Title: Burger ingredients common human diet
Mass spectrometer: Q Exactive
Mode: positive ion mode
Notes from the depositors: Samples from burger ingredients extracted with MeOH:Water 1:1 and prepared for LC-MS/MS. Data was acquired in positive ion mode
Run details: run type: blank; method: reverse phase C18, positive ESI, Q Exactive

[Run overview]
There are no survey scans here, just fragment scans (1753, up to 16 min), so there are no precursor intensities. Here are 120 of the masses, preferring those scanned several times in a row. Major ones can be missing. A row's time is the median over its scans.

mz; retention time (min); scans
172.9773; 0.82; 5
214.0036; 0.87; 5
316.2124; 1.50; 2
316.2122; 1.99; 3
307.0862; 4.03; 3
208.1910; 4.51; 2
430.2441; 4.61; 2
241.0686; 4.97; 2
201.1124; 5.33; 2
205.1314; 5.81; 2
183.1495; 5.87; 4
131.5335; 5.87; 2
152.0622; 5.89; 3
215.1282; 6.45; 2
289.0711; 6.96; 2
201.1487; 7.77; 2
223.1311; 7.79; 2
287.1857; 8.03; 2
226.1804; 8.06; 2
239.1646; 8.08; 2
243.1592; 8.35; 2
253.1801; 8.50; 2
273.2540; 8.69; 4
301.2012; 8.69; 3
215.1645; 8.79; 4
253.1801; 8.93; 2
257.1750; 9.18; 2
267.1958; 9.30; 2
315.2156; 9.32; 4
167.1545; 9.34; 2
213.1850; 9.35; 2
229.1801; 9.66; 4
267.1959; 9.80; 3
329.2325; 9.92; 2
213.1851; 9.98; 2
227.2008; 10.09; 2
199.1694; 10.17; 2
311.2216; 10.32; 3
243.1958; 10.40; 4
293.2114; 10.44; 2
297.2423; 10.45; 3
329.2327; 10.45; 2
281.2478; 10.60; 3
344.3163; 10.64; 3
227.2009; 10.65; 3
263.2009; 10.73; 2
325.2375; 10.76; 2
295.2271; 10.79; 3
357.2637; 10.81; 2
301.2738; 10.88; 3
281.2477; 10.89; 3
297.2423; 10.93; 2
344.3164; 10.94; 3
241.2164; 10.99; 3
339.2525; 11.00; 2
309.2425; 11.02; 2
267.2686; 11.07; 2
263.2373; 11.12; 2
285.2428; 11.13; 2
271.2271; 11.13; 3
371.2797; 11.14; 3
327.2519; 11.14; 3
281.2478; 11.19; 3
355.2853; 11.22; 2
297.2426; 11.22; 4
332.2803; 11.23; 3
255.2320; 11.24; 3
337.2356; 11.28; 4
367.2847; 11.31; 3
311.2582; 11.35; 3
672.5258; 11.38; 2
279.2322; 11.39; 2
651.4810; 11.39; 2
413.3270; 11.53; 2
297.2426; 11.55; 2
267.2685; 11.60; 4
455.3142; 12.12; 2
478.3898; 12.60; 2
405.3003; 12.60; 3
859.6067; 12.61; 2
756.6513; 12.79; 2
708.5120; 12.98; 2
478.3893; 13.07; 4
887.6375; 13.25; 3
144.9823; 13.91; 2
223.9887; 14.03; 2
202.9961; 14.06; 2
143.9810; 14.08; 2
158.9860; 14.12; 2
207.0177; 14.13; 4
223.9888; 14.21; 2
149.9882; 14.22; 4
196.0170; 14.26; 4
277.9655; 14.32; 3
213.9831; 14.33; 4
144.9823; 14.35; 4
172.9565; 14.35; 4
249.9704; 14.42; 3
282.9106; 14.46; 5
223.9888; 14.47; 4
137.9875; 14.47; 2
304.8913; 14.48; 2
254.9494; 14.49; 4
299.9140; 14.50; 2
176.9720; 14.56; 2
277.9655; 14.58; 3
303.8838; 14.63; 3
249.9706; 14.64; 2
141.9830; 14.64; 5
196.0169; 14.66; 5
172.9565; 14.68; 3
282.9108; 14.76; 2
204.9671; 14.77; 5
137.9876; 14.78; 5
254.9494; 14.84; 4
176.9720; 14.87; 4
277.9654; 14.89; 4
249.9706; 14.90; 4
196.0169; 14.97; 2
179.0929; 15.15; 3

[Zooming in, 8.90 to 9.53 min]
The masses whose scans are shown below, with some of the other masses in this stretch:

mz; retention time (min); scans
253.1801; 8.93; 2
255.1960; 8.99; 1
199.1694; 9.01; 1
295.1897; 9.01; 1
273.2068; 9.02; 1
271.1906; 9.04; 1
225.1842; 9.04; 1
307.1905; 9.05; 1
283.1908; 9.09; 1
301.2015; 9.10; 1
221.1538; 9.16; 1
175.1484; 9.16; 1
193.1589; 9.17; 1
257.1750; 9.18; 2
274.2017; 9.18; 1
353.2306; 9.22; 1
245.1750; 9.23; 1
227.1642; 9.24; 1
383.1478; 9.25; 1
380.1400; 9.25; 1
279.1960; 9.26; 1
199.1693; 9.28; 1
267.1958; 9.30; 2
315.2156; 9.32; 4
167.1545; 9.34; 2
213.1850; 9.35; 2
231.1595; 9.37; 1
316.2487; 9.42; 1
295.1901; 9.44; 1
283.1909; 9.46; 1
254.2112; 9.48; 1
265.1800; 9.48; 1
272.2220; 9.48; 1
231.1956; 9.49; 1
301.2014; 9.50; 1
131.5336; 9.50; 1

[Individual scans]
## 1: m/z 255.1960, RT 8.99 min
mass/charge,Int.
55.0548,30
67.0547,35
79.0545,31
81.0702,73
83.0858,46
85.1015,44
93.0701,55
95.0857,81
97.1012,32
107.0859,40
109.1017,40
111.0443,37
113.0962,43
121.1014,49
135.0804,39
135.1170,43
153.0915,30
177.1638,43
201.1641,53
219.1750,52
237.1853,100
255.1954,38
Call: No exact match. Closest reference: 8-hydroxy-8-(3-octyloxiran-2-yl)octanoic acid, CCCCCCCCC1OC1C(O)CCCCCCC(=O)O ([M+H-H2O]+ 297.2424), shifted by -42.0470 (-C3H6). That gives C15H27O3+. Treat the relationship as a lead only.
Assigned peaks: 55.0548 = C4H7+; 67.0547 = C5H7+; 79.0545 = C6H7+; 81.0702 = C6H9+; 83.0858 = C6H11+; 85.1015 = C6H13+; 93.0701 = C7H9+; 95.0857 = C7H11+; 97.1012 = C7H13+; 107.0859 = C8H11+; 109.1017 = C8H13+; 113.0962 = C7H13O+; 135.1170 = C10H15+; 201.1641 = C15H21+ loss of 3 H2O; 219.1750 = C15H23O+ loss of 2 H2O; 237.1853 = C15H25O2+ loss of H2O; 255.1954 = C15H27O3+ precursor

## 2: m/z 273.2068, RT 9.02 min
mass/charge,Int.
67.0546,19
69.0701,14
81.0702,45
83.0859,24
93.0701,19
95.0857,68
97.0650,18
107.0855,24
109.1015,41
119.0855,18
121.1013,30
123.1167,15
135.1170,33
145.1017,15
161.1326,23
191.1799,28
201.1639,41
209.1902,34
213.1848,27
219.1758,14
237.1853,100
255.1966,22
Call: [M+H]+ of C15H28O4; a weak lead is Pentadecanedioic acid, O=C(O)CCCCCCCCCCCCCC(=O)O or something close to it. Estimated probability 0.51. Likely class: Fatty Acyls.
Assigned peaks: 67.0546 = C5H7+; 69.0701 = C5H9+; 81.0702 = C6H9+; 83.0859 = C6H11+; 93.0701 = C7H9+; 95.0857 = C7H11+; 97.0650 = C6H9O+; 107.0855 = C8H11+; 109.1015 = C8H13+; 119.0855 = C9H11+; 123.1167 = C9H15+; 135.1170 = C10H15+; 145.1017 = C11H13+; 161.1326 = C12H17+; 191.1799 = C14H23+; 201.1639 = C15H21+; 209.1902 = C14H25O+ loss of CH2O2 + H2O; 213.1848 = C13H25O2+ loss of C2H4O2; 237.1853 = C15H25O2+ loss of 2 H2O; 255.1966 = C15H27O3+ loss of H2O
Possible structures for C15H28O4 [M+H]+ (probability): Pentadecanedioic acid, O=C(O)CCCCCCCCCCCCCC(=O)O 0.26; not listed 0.74

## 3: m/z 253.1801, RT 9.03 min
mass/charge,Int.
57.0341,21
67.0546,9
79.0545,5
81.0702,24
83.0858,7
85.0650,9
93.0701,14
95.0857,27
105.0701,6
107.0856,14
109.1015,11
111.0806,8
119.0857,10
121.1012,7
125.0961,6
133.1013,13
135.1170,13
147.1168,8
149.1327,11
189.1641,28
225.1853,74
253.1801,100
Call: Ion formula C15H25O3+; adduct and structure open. Estimated probability 1.00.
Assigned peaks: 57.0341 = C3H5O+; 67.0546 = C5H7+; 79.0545 = C6H7+; 81.0702 = C6H9+; 83.0858 = C6H11+; 85.0650 = C5H9O+; 93.0701 = C7H9+; 95.0857 = C7H11+; 105.0701 = C8H9+; 107.0856 = C8H11+; 109.1015 = C8H13+; 111.0806 = C7H11O+; 119.0857 = C9H11+; 125.0961 = C8H13O+; 133.1013 = C10H13+; 135.1170 = C10H15+; 147.1168 = C11H15+; 149.1327 = C11H17+; 189.1641 = C14H21+ loss of CH2O2 + H2O; 225.1853 = C14H25O2+ loss of CO; 253.1801 = C15H25O3+ precursor

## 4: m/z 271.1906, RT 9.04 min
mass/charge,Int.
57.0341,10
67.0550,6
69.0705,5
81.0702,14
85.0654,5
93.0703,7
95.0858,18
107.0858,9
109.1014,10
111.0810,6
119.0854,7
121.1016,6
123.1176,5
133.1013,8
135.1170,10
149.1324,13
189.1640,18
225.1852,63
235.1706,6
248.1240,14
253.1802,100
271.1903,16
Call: Ion C15H27O4+, likely [M+H]+ of C15H26O4; structure open. Estimated probability 0.82.
Assigned peaks: 57.0341 = C3H5O+; 67.0550 = C5H7+; 69.0705 = C5H9+; 81.0702 = C6H9+; 85.0654 = C5H9O+; 93.0703 = C7H9+; 95.0858 = C7H11+; 107.0858 = C8H11+; 109.1014 = C8H13+; 111.0810 = C7H11O+; 119.0854 = C9H11+; 123.1176 = C9H15+; 133.1013 = C10H13+; 135.1170 = C10H15+; 149.1324 = C11H17+; 189.1640 = C14H21+; 225.1852 = C14H25O2+ loss of CH2O2; 253.1802 = C15H25O3+ loss of H2O; 271.1903 = C15H27O4+ precursor

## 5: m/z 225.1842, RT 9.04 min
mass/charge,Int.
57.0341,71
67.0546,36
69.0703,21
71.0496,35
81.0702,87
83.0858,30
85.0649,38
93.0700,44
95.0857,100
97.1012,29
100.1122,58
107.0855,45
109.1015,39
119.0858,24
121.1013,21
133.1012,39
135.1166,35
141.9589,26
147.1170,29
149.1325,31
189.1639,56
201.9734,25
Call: Ion formula C14H25O2+; adduct and structure open. Estimated probability 1.00.
Assigned peaks: 57.0341 = C3H5O+; 67.0546 = C5H7+; 69.0703 = C5H9+; 71.0496 = C4H7O+; 81.0702 = C6H9+; 83.0858 = C6H11+; 85.0649 = C5H9O+; 93.0700 = C7H9+; 95.0857 = C7H11+; 97.1012 = C7H13+; 107.0855 = C8H11+; 109.1015 = C8H13+; 119.0858 = C9H11+; 135.1166 = C10H15+ loss of C4H10O2; 147.1170 = C11H15+; 149.1325 = C11H17+ loss of C3H8O2; 189.1639 = C14H21+ loss of 2 H2O

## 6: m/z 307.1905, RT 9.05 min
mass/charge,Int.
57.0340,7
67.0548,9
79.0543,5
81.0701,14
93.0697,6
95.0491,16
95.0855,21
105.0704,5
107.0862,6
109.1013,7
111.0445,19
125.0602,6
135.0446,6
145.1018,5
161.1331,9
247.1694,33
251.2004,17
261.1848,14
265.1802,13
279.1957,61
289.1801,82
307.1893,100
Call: Ion formula C18H27O4+; adduct and structure open. Estimated probability 0.97.
Assigned peaks: 57.0340 = C3H5O+; 67.0548 = C5H7+; 79.0543 = C6H7+; 81.0701 = C6H9+; 93.0697 = C7H9+; 95.0491 = C6H7O+; 95.0855 = C7H11+; 105.0704 = C8H9+; 107.0862 = C8H11+; 109.1013 = C8H13+; 111.0445 = C6H7O2+; 125.0602 = C7H9O2+; 135.0446 = C8H7O2+; 145.1018 = C11H13+; 161.1331 = C12H17+; 247.1694 = C16H23O2+ loss of C2H4O2; 251.2004 = C16H27O2+ loss of C2O2; 261.1848 = C17H25O2+ loss of CH2O2; 265.1802 = C16H25O3+ loss of C2H2O; 279.1957 = C17H27O3+ loss of CO; 289.1801 = C18H25O3+ loss of H2O; 307.1893 = C18H27O4+ precursor

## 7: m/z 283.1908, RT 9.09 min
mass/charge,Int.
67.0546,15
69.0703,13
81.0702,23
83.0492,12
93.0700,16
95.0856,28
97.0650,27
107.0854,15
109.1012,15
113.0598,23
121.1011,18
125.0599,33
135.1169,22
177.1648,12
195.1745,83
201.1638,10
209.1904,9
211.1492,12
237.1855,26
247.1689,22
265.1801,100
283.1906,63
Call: Ion formula C16H27O4+; adduct and structure open. Estimated probability 1.00.
Assigned peaks: 67.0546 = C5H7+; 69.0703 = C5H9+; 81.0702 = C6H9+; 83.0492 = C5H7O+; 93.0700 = C7H9+; 95.0856 = C7H11+; 97.0650 = C6H9O+; 107.0854 = C8H11+; 109.1012 = C8H13+; 113.0598 = C6H9O2+; 125.0599 = C7H9O2+; 135.1169 = C10H15+; 177.1648 = C13H21+; 195.1745 = C13H23O+ loss of C3H4O3; 201.1638 = C15H21+; 209.1904 = C14H25O+ loss of C2H2O3; 211.1492 = C16H19+; 237.1855 = C15H25O2+ loss of CH2O2; 247.1689 = C16H23O2+ loss of 2 H2O; 265.1801 = C16H25O3+ loss of H2O; 283.1906 = C16H27O4+ precursor

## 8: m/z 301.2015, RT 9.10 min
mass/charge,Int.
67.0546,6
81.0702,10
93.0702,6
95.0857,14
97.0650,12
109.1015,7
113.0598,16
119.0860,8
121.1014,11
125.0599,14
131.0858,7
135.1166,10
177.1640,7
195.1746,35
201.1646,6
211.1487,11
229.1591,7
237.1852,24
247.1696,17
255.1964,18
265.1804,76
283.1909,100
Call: Ion C16H29O5+, likely [M+H]+ of C16H28O5; structure open. Estimated probability 0.89.
Assigned peaks: 67.0546 = C5H7+; 81.0702 = C6H9+; 93.0702 = C7H9+; 95.0857 = C7H11+; 97.0650 = C6H9O+; 109.1015 = C8H13+; 113.0598 = C6H9O2+; 119.0860 = C9H11+; 125.0599 = C7H9O2+; 131.0858 = C10H11+; 135.1166 = C10H15+; 177.1640 = C13H21+; 195.1746 = C13H23O+; 201.1646 = C15H21+; 211.1487 = C16H19+; 229.1591 = C16H21O+; 237.1852 = C15H25O2+ loss of CH2O2 + H2O; 247.1696 = C16H23O2+ loss of 3 H2O; 255.1964 = C15H27O3+ loss of CH2O2; 265.1804 = C16H25O3+ loss of 2 H2O; 283.1909 = C16H27O4+ loss of H2O
Possible structures for C16H28O5 [M+H]+ (probability): 3-oxohexadecanedioic acid, O=C(O)CCCCCCCCCCCCC(=O)CC(=O)O 0.13; O=C(O)CCCCCCCCCCCC(=O)CCC(=O)O (in silico) 0.05; not listed 0.82

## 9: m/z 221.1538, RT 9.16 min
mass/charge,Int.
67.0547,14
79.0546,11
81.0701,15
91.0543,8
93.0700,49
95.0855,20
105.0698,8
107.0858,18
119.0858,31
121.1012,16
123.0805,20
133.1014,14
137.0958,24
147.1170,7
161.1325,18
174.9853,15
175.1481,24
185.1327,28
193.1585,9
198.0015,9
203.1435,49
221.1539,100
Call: Ion formula C14H21O2+; adduct and structure open. Estimated probability 1.00.
Assigned peaks: 67.0547 = C5H7+; 79.0546 = C6H7+; 81.0701 = C6H9+; 91.0543 = C7H7+; 93.0700 = C7H9+; 95.0855 = C7H11+; 105.0698 = C8H9+; 107.0858 = C8H11+; 119.0858 = C9H11+; 123.0805 = C8H11O+ loss of C6H10O; 133.1014 = C10H13+ loss of C4H8O2; 137.0958 = C9H13O+ loss of C5H8O; 147.1170 = C11H15+ loss of C3H6O2; 161.1325 = C12H17+ loss of C2H4O2; 175.1481 = C13H19+ loss of CH2O2; 185.1327 = C14H17+ loss of 2 H2O; 193.1585 = C13H21O+ loss of CO; 203.1435 = C14H19O+ loss of H2O; 221.1539 = C14H21O2+ precursor

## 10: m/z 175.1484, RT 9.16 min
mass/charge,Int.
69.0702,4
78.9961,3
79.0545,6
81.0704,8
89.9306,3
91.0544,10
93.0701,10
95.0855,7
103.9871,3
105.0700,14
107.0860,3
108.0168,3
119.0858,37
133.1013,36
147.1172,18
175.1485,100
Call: Ion formula C13H19+; adduct and structure open. Estimated probability 1.00.
Assigned peaks: 69.0702 = C5H9+; 79.0545 = C6H7+ loss of C7H12; 81.0704 = C6H9+ loss of C7H10; 91.0544 = C7H7+ loss of C6H12; 93.0701 = C7H9+ loss of C6H10; 95.0855 = C7H11+ loss of C6H8; 105.0700 = C8H9+ loss of C5H10; 107.0860 = C8H11+ loss of C5H8; 119.0858 = C9H11+ loss of C4H8; 133.1013 = C10H13+ loss of C3H6; 147.1172 = C11H15+ loss of C2H4; 175.1485 = C13H19+ precursor

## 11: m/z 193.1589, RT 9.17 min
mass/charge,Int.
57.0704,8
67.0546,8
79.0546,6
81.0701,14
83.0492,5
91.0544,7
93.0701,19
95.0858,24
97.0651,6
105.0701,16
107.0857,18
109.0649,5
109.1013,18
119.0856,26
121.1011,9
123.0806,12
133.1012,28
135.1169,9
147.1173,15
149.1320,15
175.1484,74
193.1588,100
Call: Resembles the [M+H-2H2O]+ spectrum of 12-Hydroxy lauric acid (O=C(O)CCCCCCCCCCCO, m/z 181.1587); the precursor differs by +C. That gives C13H21O+.
Assigned peaks: 57.0704 = C4H9+; 67.0546 = C5H7+; 79.0546 = C6H7+; 81.0701 = C6H9+; 83.0492 = C5H7O+; 91.0544 = C7H7+; 93.0701 = C7H9+; 95.0858 = C7H11+ loss of C6H10O; 97.0651 = C6H9O+ loss of C7H12; 105.0701 = C8H9+ loss of C5H12O; 107.0857 = C8H11+ loss of C5H10O; 109.0649 = C7H9O+ loss of C6H12; 109.1013 = C8H13+ loss of C5H8O; 119.0856 = C9H11+ loss of C4H10O; 123.0806 = C8H11O+ loss of C5H10; 133.1012 = C10H13+ loss of C3H8O; 135.1169 = C10H15+ loss of C3H6O; 147.1173 = C11H15+ loss of C2H6O; 149.1320 = C11H17+ loss of C2H4O; 175.1484 = C13H19+ loss of H2O; 193.1588 = C13H21O+ precursor

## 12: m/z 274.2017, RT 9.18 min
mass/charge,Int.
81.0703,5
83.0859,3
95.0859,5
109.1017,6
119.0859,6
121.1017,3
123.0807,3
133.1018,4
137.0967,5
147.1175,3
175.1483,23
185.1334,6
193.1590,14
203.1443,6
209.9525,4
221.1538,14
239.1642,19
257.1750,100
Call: Ion C14H28NO4+, likely [M+NH4]+ of C14H24O4; structure open. Estimated probability 0.97. Likely class: Fatty Acyls.
Assigned peaks: 81.0703 = C6H9+; 95.0859 = C7H11+; 109.1017 = C8H13+; 119.0859 = C9H11+; 133.1018 = C10H13+; 137.0967 = C9H13O+; 175.1483 = C13H19+; 185.1334 = C14H17+; 193.1590 = C13H21O+; 203.1443 = C14H19O+; 221.1538 = C14H21O2+ loss of 2 H2O + NH3; 239.1642 = C14H23O3+ loss of H2O + NH3; 257.1750 = C14H25O4+ loss of NH3

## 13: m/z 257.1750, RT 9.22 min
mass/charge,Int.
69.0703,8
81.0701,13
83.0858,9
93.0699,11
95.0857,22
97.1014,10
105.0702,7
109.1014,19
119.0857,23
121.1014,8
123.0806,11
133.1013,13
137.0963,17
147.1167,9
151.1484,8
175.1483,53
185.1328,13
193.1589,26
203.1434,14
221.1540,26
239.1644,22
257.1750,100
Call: Elutes with scan 12, and the two masses fit one molecule, C14H24O4, as [M+NH4]+ there and [M+H]+ here. So this ion is probably C14H25O4+.
Assigned peaks: 69.0703 = C5H9+; 81.0701 = C6H9+; 83.0858 = C6H11+; 93.0699 = C7H9+; 95.0857 = C7H11+; 97.1014 = C7H13+; 105.0702 = C8H9+; 109.1014 = C8H13+; 119.0857 = C9H11+; 123.0806 = C8H11O+; 133.1013 = C10H13+; 137.0963 = C9H13O+; 147.1167 = C11H15+; 151.1484 = C11H19+; 175.1483 = C13H19+; 185.1328 = C14H17+; 193.1589 = C13H21O+ loss of CH2O2 + H2O; 203.1434 = C14H19O+ loss of 3 H2O; 221.1540 = C14H21O2+ loss of 2 H2O; 239.1644 = C14H23O3+ loss of H2O; 257.1750 = C14H25O4+ precursor

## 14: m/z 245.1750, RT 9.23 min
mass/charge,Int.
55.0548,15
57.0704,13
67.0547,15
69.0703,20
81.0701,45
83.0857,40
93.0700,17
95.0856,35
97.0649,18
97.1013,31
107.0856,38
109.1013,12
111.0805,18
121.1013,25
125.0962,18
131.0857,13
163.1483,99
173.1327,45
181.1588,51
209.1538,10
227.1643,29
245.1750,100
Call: C13H24O4, seen as [M+H]+. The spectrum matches Brassylic acid, O=C(O)CCCCCCCCCCCC(=O)O (MSI level 2). Chain, branch and double-bond positions are not determined. (Lipids and lipid-like molecules / Fatty Acyls).
Assigned peaks: 55.0548 = C4H7+; 57.0704 = C4H9+; 67.0547 = C5H7+; 69.0703 = C5H9+; 81.0701 = C6H9+; 83.0857 = C6H11+; 93.0700 = C7H9+; 95.0856 = C7H11+; 97.0649 = C6H9O+; 97.1013 = C7H13+; 107.0856 = C8H11+; 109.1013 = C8H13+; 111.0805 = C7H11O+; 125.0962 = C8H13O+; 131.0857 = C10H11+; 163.1483 = C12H19+; 173.1327 = C13H17+; 181.1588 = C12H21O+ loss of CH2O2 + H2O; 209.1538 = C13H21O2+ loss of 2 H2O; 227.1643 = C13H23O3+ loss of H2O; 245.1750 = C13H25O4+ precursor

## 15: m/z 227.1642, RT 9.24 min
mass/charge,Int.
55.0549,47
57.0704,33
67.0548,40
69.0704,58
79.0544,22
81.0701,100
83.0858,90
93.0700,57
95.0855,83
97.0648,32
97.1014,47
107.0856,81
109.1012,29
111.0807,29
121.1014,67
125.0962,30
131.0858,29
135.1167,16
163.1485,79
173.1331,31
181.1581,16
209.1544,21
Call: Elutes with scan 14, and together they fit one molecule, C13H24O4, as [M+H]+ there and [M+H-H2O]+ here. So this ion is probably C13H23O3+.
Assigned peaks: 55.0549 = C4H7+; 57.0704 = C4H9+; 67.0548 = C5H7+; 69.0704 = C5H9+; 79.0544 = C6H7+; 81.0701 = C6H9+; 83.0858 = C6H11+; 93.0700 = C7H9+; 95.0855 = C7H11+; 97.0648 = C6H9O+; 97.1014 = C7H13+; 107.0856 = C8H11+; 109.1012 = C8H13+; 111.0807 = C7H11O+; 125.0962 = C8H13O+; 131.0858 = C10H11+; 135.1167 = C10H15+ loss of C3H8O3; 163.1485 = C12H19+ loss of CH2O2 + H2O; 173.1331 = C13H17+ loss of 3 H2O; 181.1581 = C12H21O+ loss of CH2O2; 209.1544 = C13H21O2+ loss of H2O

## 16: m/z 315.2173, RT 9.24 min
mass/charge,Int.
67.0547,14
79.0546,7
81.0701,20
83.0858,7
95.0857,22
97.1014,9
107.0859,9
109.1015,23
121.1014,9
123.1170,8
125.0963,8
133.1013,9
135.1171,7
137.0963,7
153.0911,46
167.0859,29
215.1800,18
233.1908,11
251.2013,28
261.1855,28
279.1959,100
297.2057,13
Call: Ion C17H31O5+, likely [M+H]+ of C17H30O5; structure open. Estimated probability 0.87.
Assigned peaks: 67.0547 = C5H7+; 79.0546 = C6H7+; 81.0701 = C6H9+; 83.0858 = C6H11+; 95.0857 = C7H11+; 97.1014 = C7H13+; 107.0859 = C8H11+; 109.1015 = C8H13+; 123.1170 = C9H15+; 125.0963 = C8H13O+; 133.1013 = C10H13+; 135.1171 = C10H15+; 137.0963 = C9H13O+; 153.0911 = C9H13O2+; 167.0859 = C13H11+; 215.1800 = C16H23+; 233.1908 = C16H25O+; 251.2013 = C16H27O2+ loss of CH2O2 + H2O; 261.1855 = C17H25O2+ loss of 3 H2O; 279.1959 = C17H27O3+ loss of 2 H2O; 297.2057 = C17H29O4+ loss of H2O
Possible structures for C17H30O5 [M+H]+ (probability): 9-oxoheptadecanedioic acid, O=C(O)CCCCCCCC(=O)CCCCCCCC(=O)O 0.20; O=C(O)CCCCCCCCC(=O)CCCCCCC(=O)O (in silico) 0.04; not listed 0.76

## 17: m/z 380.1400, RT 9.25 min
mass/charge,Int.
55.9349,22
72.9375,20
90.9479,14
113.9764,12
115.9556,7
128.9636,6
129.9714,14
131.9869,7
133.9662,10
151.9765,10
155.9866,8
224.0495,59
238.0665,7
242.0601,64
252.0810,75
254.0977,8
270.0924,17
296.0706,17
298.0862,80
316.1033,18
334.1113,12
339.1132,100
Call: Candidate ion formulas, none certain: C24H18N3O2+, score 0.39.

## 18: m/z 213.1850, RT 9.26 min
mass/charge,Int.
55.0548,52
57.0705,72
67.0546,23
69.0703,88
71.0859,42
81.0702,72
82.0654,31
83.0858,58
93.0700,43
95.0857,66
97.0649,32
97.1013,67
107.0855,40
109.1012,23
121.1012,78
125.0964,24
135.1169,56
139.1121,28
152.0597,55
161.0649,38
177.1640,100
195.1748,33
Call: Ion formula C13H25O2+; adduct and structure open. Estimated probability 1.00.
Assigned peaks: 55.0548 = C4H7+; 57.0705 = C4H9+; 67.0546 = C5H7+; 69.0703 = C5H9+; 71.0859 = C5H11+; 81.0702 = C6H9+; 83.0858 = C6H11+; 93.0700 = C7H9+; 95.0857 = C7H11+; 97.0649 = C6H9O+; 97.1013 = C7H13+; 107.0855 = C8H11+; 109.1012 = C8H13+; 125.0964 = C8H13O+ loss of C5H12O; 135.1169 = C10H15+; 139.1121 = C9H15O+ loss of C4H10O; 177.1640 = C13H21+ loss of 2 H2O; 195.1748 = C13H23O+ loss of H2O
Possible structures (probability): 13-Hydroxytridecanoic acid, O=C(O)CCCCCCCCCCCCO as [M+H-H2O]+ 0.04; delta-Tridecalactone, CCCCCCCCC1CCCC(=O)O1 as [M+H]+ 0.04; 8-hydroxytridecanoic acid, CCCCCC(O)CCCCCCC(=O)O as [M+H-H2O]+ 0.03; not listed 0.89

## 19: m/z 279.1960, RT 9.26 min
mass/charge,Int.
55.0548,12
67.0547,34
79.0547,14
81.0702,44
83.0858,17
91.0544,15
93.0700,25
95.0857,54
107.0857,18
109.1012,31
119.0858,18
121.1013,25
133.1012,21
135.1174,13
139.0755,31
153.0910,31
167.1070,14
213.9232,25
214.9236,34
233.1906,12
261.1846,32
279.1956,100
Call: Ion formula C17H27O3+; adduct and structure open. Estimated probability 0.98.
Assigned peaks: 55.0548 = C4H7+; 67.0547 = C5H7+; 79.0547 = C6H7+; 81.0702 = C6H9+; 83.0858 = C6H11+; 91.0544 = C7H7+; 93.0700 = C7H9+; 95.0857 = C7H11+; 107.0857 = C8H11+; 109.1012 = C8H13+; 119.0858 = C9H11+; 133.1012 = C10H13+; 135.1174 = C10H15+; 139.0755 = C8H11O2+; 153.0910 = C9H13O2+; 167.1070 = C10H15O2+; 233.1906 = C16H25O+ loss of CH2O2; 261.1846 = C17H25O2+ loss of H2O; 279.1956 = C17H27O3+ precursor

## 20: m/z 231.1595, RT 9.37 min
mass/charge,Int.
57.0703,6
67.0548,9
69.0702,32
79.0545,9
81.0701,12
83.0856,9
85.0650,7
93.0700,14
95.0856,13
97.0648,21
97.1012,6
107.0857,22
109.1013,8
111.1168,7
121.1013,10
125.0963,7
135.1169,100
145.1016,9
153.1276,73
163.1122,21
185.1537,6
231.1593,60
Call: [M+H]+ of C12H22O4; a weak lead is 11-methoxy-11-oxoundecanoic acid, COC(=O)CCCCCCCCCC(=O)O or something close to it. Estimated probability 0.51.
Assigned peaks: 57.0703 = C4H9+; 67.0548 = C5H7+; 69.0702 = C5H9+; 79.0545 = C6H7+; 81.0701 = C6H9+; 83.0856 = C6H11+; 85.0650 = C5H9O+; 93.0700 = C7H9+; 95.0856 = C7H11+; 97.0648 = C6H9O+; 97.1012 = C7H13+; 107.0857 = C8H11+; 109.1013 = C8H13+; 111.1168 = C8H15+; 125.0963 = C8H13O+; 135.1169 = C10H15+; 145.1016 = C11H13+; 153.1276 = C10H17O+ loss of C2H6O3; 163.1122 = C11H15O+; 185.1537 = C11H21O2+ loss of CH2O2; 231.1593 = C12H23O4+ precursor
Possible structures for C12H22O4 [M+H]+ (probability): 11-methoxy-11-oxoundecanoic acid, COC(=O)CCCCCCCCCC(=O)O 0.22; Dodecanedioic acid, O=C(O)CCCCCCCCCCC(=O)O 0.13; not listed 0.65

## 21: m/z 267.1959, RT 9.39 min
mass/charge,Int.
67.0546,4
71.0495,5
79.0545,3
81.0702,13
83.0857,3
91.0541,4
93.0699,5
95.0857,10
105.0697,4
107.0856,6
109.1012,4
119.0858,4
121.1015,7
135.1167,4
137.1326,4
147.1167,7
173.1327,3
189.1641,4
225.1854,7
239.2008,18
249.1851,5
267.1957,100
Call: Ion formula C16H27O3+; adduct and structure open. Estimated probability 0.99.
Assigned peaks: 67.0546 = C5H7+; 71.0495 = C4H7O+; 79.0545 = C6H7+; 81.0702 = C6H9+; 83.0857 = C6H11+; 91.0541 = C7H7+; 93.0699 = C7H9+; 95.0857 = C7H11+; 105.0697 = C8H9+; 107.0856 = C8H11+; 109.1012 = C8H13+; 119.0858 = C9H11+; 135.1167 = C10H15+; 137.1326 = C10H17+; 147.1167 = C11H15+; 173.1327 = C13H17+; 189.1641 = C14H21+ loss of C2H6O3; 225.1854 = C14H25O2+ loss of C2H2O; 239.2008 = C15H27O2+ loss of CO; 249.1851 = C16H25O2+ loss of H2O; 267.1957 = C16H27O3+ precursor

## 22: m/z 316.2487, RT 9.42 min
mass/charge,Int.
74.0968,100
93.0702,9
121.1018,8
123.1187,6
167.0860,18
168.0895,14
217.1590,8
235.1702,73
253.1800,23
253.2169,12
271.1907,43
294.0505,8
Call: Ion formula probably C17H34NO4+. Estimated probability 0.84.
Assigned peaks: 74.0968 = C4H12N+; 93.0702 = C7H9+; 217.1590 = C15H21O+; 235.1702 = C15H23O2+; 253.1800 = C15H25O3+; 253.2169 = C16H29O2+ loss of CH5NO2; 271.1907 = C15H27O4+ loss of C2H7N

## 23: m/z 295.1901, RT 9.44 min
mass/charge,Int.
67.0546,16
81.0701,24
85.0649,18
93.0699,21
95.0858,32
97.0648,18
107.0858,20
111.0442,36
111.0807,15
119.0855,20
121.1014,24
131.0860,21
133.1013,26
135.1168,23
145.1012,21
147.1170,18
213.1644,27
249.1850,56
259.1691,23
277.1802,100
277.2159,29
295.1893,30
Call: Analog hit: FA 18:2;O3 | [M+H-2H2O]+ | delta +1.9793 | +O -CH2. That gives C17H27O4+. The scaffold is a hypothesis.
Assigned peaks: 67.0546 = C5H7+; 81.0701 = C6H9+; 85.0649 = C5H9O+; 93.0699 = C7H9+; 95.0858 = C7H11+; 97.0648 = C6H9O+; 107.0858 = C8H11+; 111.0442 = C6H7O2+; 111.0807 = C7H11O+; 119.0855 = C9H11+; 131.0860 = C10H11+; 133.1013 = C10H13+; 135.1168 = C10H15+; 145.1012 = C11H13+; 147.1170 = C11H15+; 249.1850 = C16H25O2+ loss of CH2O2; 259.1691 = C17H23O2+ loss of 2 H2O; 277.1802 = C17H25O3+ loss of H2O; 295.1893 = C17H27O4+ precursor

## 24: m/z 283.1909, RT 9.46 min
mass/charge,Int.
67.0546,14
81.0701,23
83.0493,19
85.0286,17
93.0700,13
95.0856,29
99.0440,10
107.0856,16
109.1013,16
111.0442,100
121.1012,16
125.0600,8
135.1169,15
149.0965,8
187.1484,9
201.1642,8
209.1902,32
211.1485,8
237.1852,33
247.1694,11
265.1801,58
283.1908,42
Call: Ion formula C16H27O4+; adduct and structure open. Estimated probability 1.00.
Assigned peaks: 67.0546 = C5H7+; 81.0701 = C6H9+; 83.0493 = C5H7O+; 85.0286 = C4H5O2+; 93.0700 = C7H9+; 95.0856 = C7H11+; 99.0440 = C5H7O2+; 107.0856 = C8H11+; 109.1013 = C8H13+; 111.0442 = C6H7O2+; 125.0600 = C7H9O2+; 135.1169 = C10H15+; 149.0965 = C10H13O+; 187.1484 = C14H19+; 201.1642 = C15H21+; 209.1902 = C14H25O+ loss of C2H2O3; 211.1485 = C16H19+; 237.1852 = C15H25O2+ loss of CH2O2; 247.1694 = C16H23O2+ loss of 2 H2O; 265.1801 = C16H25O3+ loss of H2O; 283.1908 = C16H27O4+ precursor

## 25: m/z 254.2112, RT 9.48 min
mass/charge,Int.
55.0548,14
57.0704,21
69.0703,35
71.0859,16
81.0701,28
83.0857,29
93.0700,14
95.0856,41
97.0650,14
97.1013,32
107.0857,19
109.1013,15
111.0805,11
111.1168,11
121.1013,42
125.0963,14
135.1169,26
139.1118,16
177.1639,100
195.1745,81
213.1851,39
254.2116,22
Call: Ion formula C15H28NO2+; adduct and structure open. Estimated probability 0.99.
Assigned peaks: 55.0548 = C4H7+; 57.0704 = C4H9+; 69.0703 = C5H9+; 71.0859 = C5H11+; 81.0701 = C6H9+; 83.0857 = C6H11+; 93.0700 = C7H9+; 95.0856 = C7H11+; 97.0650 = C6H9O+; 97.1013 = C7H13+; 107.0857 = C8H11+; 109.1013 = C8H13+; 111.0805 = C7H11O+; 111.1168 = C8H15+; 125.0963 = C8H13O+; 135.1169 = C10H15+; 139.1118 = C9H15O+; 177.1639 = C13H21+ loss of C2H7NO2; 195.1745 = C13H23O+ loss of C2H5NO; 213.1851 = C13H25O2+ loss of C2H3N; 254.2116 = C15H28NO2+ precursor

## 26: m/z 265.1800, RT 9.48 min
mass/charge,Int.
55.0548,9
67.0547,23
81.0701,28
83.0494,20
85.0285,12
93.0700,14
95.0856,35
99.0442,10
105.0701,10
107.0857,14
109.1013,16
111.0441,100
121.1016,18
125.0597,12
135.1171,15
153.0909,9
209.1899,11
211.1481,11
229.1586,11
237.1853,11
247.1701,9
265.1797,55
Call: Ion formula C16H25O3+; adduct and structure open. Estimated probability 0.99.
Assigned peaks: 55.0548 = C4H7+; 67.0547 = C5H7+; 81.0701 = C6H9+; 83.0494 = C5H7O+; 85.0285 = C4H5O2+; 93.0700 = C7H9+; 95.0856 = C7H11+; 99.0442 = C5H7O2+; 105.0701 = C8H9+; 107.0857 = C8H11+; 109.1013 = C8H13+; 111.0441 = C6H7O2+; 125.0597 = C7H9O2+; 135.1171 = C10H15+; 153.0909 = C9H13O2+; 209.1899 = C14H25O+ loss of C2O2; 211.1481 = C16H19+ loss of 3 H2O; 229.1586 = C16H21O+ loss of 2 H2O; 237.1853 = C15H25O2+ loss of CO; 247.1701 = C16H23O2+ loss of H2O; 265.1797 = C16H25O3+ precursor

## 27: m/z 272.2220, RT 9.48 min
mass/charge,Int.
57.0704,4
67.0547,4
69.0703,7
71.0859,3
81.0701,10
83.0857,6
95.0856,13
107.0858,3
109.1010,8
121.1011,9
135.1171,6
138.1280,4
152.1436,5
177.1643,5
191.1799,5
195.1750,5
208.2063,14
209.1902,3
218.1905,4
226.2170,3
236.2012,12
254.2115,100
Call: Ion C15H30NO3+, likely [M+H]+ of C15H29NO3; structure open. Estimated probability 0.97.
Assigned peaks: 57.0704 = C4H9+; 67.0547 = C5H7+; 69.0703 = C5H9+; 81.0701 = C6H9+; 83.0857 = C6H11+; 95.0856 = C7H11+; 109.1010 = C8H13+; 135.1171 = C10H15+; 138.1280 = C9H16N+; 152.1436 = C10H18N+; 177.1643 = C13H21+; 191.1799 = C14H23+; 195.1750 = C13H23O+ loss of C2H7NO2; 208.2063 = C14H26N+ loss of CH2O2 + H2O; 218.1905 = C15H24N+ loss of 3 H2O; 236.2012 = C15H26NO+ loss of 2 H2O; 254.2115 = C15H28NO2+ loss of H2O
Possible structures for C15H29NO3 [M+H]+ (probability): 15-amino-15-oxopentadecanoic acid, NC(=O)CCCCCCCCCCCCCC(=O)O (in silico) 0.16; not listed 0.84

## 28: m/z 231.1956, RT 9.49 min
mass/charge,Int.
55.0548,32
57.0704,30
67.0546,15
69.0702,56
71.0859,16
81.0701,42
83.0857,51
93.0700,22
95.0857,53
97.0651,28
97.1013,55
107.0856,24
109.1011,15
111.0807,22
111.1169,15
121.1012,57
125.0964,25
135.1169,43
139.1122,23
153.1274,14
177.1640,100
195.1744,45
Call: Level 3: related to the [M+H]+ ion of 12-Hydroxy lauric acid, O=C(O)CCCCCCCCCCCO, with +CH2 (+14.0157 Da). Likely C13H26O3, observed as [M+H]+. Suggests one more CH2 (methylated form or homolog). The scaffold is a hypothesis.
Assigned peaks: 55.0548 = C4H7+; 57.0704 = C4H9+; 67.0546 = C5H7+; 69.0702 = C5H9+; 71.0859 = C5H11+; 81.0701 = C6H9+; 83.0857 = C6H11+; 93.0700 = C7H9+; 95.0857 = C7H11+; 97.0651 = C6H9O+; 97.1013 = C7H13+; 107.0856 = C8H11+; 109.1011 = C8H13+; 111.0807 = C7H11O+; 111.1169 = C8H15+; 125.0964 = C8H13O+; 135.1169 = C10H15+; 153.1274 = C10H17O+; 177.1640 = C13H21+ loss of 3 H2O; 195.1744 = C13H23O+ loss of 2 H2O

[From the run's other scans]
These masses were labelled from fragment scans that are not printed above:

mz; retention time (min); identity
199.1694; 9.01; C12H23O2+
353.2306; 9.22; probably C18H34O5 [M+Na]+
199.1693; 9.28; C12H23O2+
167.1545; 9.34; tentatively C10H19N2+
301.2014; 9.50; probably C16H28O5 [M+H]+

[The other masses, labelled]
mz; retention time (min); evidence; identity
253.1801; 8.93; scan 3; C15H25O3+
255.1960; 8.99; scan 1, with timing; probably [M+H-H2O]+ of the molecule that gives 273.2068 (tentatively Pentadecanedioic acid or an isomer)
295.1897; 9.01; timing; probably [M+Na]+ of the molecule that gives 273.2068 (tentatively Pentadecanedioic acid or an isomer)
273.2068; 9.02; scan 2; tentatively Pentadecanedioic acid or an isomer, C15H28O4 [M+H]+
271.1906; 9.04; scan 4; probably C15H26O4 [M+H]+
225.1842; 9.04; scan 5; C14H25O2+
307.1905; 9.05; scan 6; C18H27O4+
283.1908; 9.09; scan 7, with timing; probably [M+H-H2O]+ of the molecule that gives 301.2015 (C16H28O5)
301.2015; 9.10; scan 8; probably C16H28O5 [M+H]+
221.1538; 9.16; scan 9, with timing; probably [M+H-2H2O]+ of the molecule that gives 274.2017 (C14H24O4)
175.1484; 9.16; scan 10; C13H19+
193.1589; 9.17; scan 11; C13H21O+
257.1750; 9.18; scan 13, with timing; probably [M+H]+ of the molecule that gives 274.2017 (C14H24O4)
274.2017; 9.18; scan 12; probably C14H24O4 [M+NH4]+
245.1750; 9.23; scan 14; putatively Brassylic acid or an isomer, C13H24O4 [M+H]+, usually a lab contaminant
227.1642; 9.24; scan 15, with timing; probably [M+H-H2O]+ of the molecule that gives 245.1750 (putatively Brassylic acid or an isomer), usually a lab contaminant
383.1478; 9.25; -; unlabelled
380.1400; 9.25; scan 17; unlabelled
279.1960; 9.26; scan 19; C17H27O3+
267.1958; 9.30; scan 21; C16H27O3+
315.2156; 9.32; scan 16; probably C17H30O5 [M+H]+
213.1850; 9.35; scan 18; C13H25O2+
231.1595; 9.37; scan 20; tentatively 11-methoxy-11-oxoundecanoic acid or an isomer, C12H22O4 [M+H]+
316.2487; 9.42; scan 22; tentatively C17H34NO4+
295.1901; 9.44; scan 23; C17H27O4+
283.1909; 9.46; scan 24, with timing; probably [M+H-H2O]+ of the molecule that gives 301.2014 (C16H28O5)
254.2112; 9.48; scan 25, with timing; probably [M+H-H2O]+ of the molecule that gives 272.2220 (C15H29NO3)
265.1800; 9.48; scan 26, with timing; probably [M+H-2H2O]+ of the molecule that gives 301.2014 (C16H28O5)
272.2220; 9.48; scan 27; probably C15H29NO3 [M+H]+
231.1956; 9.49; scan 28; probably C13H26O3 [M+H]+
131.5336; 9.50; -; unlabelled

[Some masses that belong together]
- At 9.02 min, 3 masses probably come from one molecule, tentatively Pentadecanedioic acid or an isomer (C15H28O4): 273.2068 [M+H]+, 295.1897 [M+Na]+ and 255.1960 [M+H-H2O]+.
- At 9.10 min, 2 masses probably come from one molecule, C16H28O5: 301.2015 [M+H]+ and 283.1908 [M+H-H2O]+.
- At 9.18 min, 3 masses probably come from one molecule, C14H24O4: 274.2017 [M+NH4]+, 257.1750 [M+H]+ and 221.1538 [M+H-2H2O]+.
- At 9.23 min, 2 masses probably come from one molecule, putatively Brassylic acid or an isomer (C13H24O4), usually a lab contaminant: 245.1750 [M+H]+ and 227.1642 [M+H-H2O]+.
- At 9.48 min, 2 masses probably come from one molecule, C15H29NO3: 272.2220 [M+H]+ and 254.2112 [M+H-H2O]+.
- At 9.50 min, 3 masses probably come from one molecule, C16H28O5: 301.2014 [M+H]+, 283.1909 [M+H-H2O]+ and 265.1800 [M+H-2H2O]+.